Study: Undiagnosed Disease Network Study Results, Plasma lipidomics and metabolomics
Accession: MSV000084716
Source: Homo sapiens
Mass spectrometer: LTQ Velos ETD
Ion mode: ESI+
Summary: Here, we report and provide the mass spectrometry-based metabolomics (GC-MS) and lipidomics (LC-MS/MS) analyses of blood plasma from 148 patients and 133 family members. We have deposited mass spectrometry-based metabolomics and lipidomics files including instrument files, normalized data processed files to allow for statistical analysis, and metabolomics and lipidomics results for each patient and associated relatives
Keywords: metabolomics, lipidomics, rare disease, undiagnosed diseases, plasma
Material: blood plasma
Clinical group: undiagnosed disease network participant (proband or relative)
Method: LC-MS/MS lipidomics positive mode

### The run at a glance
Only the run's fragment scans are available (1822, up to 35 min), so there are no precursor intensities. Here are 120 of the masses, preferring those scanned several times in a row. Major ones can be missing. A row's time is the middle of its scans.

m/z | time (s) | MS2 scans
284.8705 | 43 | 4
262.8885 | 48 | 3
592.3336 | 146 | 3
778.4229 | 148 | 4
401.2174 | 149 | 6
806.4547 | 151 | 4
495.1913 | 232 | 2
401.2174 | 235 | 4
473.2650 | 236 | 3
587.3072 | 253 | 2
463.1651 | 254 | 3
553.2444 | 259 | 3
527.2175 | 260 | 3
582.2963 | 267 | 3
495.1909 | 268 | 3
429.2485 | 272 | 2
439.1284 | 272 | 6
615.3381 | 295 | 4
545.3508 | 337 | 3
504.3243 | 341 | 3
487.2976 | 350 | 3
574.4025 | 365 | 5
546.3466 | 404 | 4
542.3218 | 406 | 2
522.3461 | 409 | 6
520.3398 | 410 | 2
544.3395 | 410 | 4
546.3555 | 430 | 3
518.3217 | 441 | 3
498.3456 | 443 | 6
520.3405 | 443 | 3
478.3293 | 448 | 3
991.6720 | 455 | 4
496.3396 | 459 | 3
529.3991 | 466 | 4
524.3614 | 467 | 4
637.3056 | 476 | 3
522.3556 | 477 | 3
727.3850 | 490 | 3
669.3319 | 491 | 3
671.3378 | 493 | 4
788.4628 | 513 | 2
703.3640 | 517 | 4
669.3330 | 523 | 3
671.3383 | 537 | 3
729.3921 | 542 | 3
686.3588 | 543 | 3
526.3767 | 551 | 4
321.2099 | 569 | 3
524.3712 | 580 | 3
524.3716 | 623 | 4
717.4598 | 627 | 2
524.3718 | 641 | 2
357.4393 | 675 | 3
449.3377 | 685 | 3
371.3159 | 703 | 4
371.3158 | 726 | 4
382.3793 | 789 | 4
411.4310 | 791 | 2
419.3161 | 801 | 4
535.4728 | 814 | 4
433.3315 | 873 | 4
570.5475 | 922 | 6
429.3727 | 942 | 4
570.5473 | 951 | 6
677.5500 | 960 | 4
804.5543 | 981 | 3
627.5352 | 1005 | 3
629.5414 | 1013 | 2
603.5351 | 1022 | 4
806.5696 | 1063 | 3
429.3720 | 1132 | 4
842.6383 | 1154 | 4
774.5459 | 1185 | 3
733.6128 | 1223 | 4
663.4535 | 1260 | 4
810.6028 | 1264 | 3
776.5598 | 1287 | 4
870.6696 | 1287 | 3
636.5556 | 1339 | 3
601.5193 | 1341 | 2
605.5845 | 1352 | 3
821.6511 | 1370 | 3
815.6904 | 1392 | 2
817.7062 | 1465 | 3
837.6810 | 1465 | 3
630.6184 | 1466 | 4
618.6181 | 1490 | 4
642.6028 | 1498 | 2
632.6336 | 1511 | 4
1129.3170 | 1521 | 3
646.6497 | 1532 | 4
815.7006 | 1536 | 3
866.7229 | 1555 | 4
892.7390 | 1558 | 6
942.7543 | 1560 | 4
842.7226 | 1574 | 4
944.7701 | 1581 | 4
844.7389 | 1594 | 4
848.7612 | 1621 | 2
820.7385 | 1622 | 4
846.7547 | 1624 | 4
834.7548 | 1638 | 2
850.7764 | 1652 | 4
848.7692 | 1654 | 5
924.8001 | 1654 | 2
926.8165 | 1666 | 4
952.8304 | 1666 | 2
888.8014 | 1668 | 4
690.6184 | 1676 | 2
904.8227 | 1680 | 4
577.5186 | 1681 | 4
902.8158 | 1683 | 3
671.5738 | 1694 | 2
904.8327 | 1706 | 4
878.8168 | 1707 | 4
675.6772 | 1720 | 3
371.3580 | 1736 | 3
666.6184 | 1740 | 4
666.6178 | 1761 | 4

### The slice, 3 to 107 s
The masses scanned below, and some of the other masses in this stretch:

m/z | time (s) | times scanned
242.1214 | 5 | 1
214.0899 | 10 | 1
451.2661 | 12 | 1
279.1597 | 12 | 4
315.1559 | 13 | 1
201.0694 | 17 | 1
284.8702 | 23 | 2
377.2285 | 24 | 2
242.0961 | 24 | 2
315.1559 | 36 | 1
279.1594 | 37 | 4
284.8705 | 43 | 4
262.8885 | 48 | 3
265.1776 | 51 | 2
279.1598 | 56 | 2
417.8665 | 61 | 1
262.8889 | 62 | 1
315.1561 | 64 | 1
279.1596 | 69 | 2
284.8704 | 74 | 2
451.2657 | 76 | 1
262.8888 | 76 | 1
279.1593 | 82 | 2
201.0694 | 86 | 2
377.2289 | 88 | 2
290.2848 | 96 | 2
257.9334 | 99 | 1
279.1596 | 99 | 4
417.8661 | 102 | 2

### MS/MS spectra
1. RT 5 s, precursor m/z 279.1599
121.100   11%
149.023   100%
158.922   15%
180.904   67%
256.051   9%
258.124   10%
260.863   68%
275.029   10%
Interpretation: Likely formula C16H22O4 ([M+H]+, ion C16H23O4+).

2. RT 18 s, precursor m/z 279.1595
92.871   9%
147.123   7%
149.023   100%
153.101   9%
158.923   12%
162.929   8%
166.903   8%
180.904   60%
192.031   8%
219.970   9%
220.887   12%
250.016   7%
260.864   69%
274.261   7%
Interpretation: The ion is C16H23O4+. This scan alone may not settle the call.

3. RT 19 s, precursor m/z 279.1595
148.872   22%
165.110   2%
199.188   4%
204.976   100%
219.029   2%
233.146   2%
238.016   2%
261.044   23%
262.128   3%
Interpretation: Tentative composition C16H23O4+. This scan alone may not settle the call. Some main peaks are unassigned, so the spectrum may be mixed.

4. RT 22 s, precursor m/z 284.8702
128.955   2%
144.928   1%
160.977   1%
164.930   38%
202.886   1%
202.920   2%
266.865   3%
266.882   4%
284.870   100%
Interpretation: Reads as inorganic or metal-containing ion. Confidence 0.80.

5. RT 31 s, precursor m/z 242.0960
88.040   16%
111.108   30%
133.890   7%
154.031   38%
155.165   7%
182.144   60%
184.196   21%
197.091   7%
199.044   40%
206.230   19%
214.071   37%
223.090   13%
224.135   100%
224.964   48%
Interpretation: Fragments with one fitting formula: 88.040 C3H6NO2+. No confident formula. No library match.

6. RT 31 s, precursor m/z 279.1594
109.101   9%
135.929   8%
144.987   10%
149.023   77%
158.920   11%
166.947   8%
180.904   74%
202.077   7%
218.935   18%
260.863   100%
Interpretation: Tentative composition C16H23O4+. This scan alone may not settle the call.

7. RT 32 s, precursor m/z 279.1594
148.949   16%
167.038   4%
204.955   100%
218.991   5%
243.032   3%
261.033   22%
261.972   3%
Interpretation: Tentative composition C16H23O4+. This scan alone may not settle the call. Some main peaks are unassigned, so the spectrum may be mixed.

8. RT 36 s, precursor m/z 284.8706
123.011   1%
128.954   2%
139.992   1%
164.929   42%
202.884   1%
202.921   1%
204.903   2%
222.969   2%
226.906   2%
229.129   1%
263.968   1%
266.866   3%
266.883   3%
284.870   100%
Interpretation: Reads as inorganic or metal-containing ion. Confidence 0.80.

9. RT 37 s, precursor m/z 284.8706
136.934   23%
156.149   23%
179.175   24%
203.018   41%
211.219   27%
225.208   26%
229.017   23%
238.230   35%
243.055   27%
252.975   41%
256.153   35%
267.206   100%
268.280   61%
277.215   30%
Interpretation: Reads as inorganic or metal-containing ion. This scan alone may not settle the call. Confidence 0.78.

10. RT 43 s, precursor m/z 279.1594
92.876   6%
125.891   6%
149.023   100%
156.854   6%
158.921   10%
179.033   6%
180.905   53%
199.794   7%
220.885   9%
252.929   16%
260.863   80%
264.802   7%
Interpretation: Tentative composition C16H23O4+. This scan alone may not settle the call.

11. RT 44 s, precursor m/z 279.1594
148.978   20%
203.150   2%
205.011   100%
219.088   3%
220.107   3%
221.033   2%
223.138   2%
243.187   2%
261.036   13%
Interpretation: Tentative composition C16H23O4+. This scan alone may not settle the call. Some main peaks are unassigned, so the spectrum may be mixed.

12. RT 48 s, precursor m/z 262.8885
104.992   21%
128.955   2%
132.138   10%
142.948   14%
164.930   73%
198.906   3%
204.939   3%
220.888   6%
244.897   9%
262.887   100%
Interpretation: Reads as inorganic or metal-containing ion. Confidence 0.80.

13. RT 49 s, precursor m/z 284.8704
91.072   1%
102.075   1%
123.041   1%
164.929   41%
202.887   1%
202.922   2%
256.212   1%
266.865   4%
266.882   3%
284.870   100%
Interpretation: Reads as inorganic or metal-containing ion. Confidence 0.80.

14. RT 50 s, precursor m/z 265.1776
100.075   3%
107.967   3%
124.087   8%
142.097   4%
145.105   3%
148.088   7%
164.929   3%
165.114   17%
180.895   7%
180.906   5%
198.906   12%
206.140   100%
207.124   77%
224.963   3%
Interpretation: No confident formula. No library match.

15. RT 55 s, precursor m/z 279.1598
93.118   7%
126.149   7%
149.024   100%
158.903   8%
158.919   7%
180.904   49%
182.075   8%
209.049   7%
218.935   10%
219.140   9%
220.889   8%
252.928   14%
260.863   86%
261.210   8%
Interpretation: The ion is C16H23O4+. This scan alone may not settle the call.

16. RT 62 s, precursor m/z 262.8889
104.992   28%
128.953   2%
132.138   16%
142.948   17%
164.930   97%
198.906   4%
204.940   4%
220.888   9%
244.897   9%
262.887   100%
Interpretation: Reads as inorganic or metal-containing ion. Confidence 0.80.

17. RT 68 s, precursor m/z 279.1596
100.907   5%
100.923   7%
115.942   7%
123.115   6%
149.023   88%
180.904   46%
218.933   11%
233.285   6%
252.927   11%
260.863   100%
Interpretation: The ion is C16H23O4+. This scan alone may not settle the call.

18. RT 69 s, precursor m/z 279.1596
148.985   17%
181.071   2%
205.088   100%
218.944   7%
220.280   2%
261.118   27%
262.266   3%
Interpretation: Tentative composition C16H23O4+. This scan alone may not settle the call. Some main peaks are unassigned, so the spectrum may be mixed.

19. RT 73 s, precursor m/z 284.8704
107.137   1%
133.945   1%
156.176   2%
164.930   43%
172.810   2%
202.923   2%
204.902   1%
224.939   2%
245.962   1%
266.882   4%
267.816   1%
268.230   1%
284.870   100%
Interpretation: Reads as inorganic or metal-containing ion. Confidence 0.80.

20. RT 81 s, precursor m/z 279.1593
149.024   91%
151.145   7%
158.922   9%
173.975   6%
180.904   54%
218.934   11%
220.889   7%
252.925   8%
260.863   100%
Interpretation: The ion is C16H23O4+. This scan alone may not settle the call.

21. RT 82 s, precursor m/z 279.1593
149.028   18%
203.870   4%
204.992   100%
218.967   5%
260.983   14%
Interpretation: The ion is C16H23O4+. This scan alone may not settle the call. Some main peaks are unassigned, so the spectrum may be mixed.

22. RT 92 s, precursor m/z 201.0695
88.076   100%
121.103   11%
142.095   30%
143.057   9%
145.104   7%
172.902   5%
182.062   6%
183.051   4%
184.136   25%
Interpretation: Precursor loses HPO3 to 121.103. Fragments with one fitting formula: 88.076 C4H10NO+. No confident formula. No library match.

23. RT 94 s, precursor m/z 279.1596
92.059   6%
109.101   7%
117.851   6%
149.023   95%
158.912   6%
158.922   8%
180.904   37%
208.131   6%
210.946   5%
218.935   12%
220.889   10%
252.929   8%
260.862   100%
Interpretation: The ion is C16H23O4+. This scan alone may not settle the call.

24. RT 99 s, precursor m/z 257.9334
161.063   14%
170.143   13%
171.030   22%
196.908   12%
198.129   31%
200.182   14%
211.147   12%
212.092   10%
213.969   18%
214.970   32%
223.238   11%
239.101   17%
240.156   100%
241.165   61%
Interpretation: Reads as inorganic or metal-containing ion. This scan alone may not settle the call. Confidence 0.78.

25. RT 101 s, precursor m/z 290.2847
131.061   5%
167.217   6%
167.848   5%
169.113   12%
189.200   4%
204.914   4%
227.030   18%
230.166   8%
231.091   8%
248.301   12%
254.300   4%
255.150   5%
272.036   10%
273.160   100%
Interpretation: Tentative composition C20H36N+. This scan alone may not settle the call. Some main peaks are unassigned, so the spectrum may be mixed.

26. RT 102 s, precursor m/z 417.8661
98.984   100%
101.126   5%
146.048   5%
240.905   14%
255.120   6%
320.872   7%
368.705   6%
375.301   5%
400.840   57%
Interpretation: Reads as inorganic or metal-containing ion. Confidence 0.80.

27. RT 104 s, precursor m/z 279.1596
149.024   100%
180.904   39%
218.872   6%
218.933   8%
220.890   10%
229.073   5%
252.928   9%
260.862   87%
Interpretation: The ion is C16H23O4+. This scan alone may not settle the call.

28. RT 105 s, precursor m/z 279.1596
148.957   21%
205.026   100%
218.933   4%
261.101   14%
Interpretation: Tentative composition C16H23O4+. This scan alone may not settle the call. Some main peaks are unassigned, so the spectrum may be mixed.

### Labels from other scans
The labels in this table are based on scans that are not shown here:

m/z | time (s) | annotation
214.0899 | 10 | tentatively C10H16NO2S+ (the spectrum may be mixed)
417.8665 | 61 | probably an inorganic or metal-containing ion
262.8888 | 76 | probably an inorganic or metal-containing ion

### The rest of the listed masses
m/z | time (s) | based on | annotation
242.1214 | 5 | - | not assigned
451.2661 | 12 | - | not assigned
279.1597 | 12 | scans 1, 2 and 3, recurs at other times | probably C16H22O4 [M+H]+ (perhaps background, or a peak's tail)
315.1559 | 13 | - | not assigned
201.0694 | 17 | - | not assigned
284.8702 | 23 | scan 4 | probably an inorganic or metal-containing ion
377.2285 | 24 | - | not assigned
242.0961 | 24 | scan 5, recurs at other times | not assigned (perhaps background, or a peak's tail)
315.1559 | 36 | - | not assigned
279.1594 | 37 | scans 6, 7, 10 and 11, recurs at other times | tentatively C16H23O4+ (perhaps background, or a peak's tail)
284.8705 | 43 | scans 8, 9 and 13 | probably an inorganic or metal-containing ion
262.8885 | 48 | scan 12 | probably an inorganic or metal-containing ion
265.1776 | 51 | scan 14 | not assigned
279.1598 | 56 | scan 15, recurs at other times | probably C16H23O4+ (perhaps background, or a peak's tail)
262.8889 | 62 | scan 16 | probably an inorganic or metal-containing ion
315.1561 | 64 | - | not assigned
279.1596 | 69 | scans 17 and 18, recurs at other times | probably C16H23O4+ (perhaps background, or a peak's tail)
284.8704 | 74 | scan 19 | probably an inorganic or metal-containing ion
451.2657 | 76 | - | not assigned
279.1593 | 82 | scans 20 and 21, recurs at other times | probably C16H23O4+ (perhaps background, or a peak's tail)
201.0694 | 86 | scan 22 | not assigned
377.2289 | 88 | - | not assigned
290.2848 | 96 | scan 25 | tentatively C20H36N+ (the spectrum may be mixed)
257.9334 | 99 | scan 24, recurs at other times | probably an inorganic or metal-containing ion (perhaps background, or a peak's tail)
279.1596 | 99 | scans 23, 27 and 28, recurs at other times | probably C16H23O4+ (perhaps background, or a peak's tail)
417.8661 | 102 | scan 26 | probably an inorganic or metal-containing ion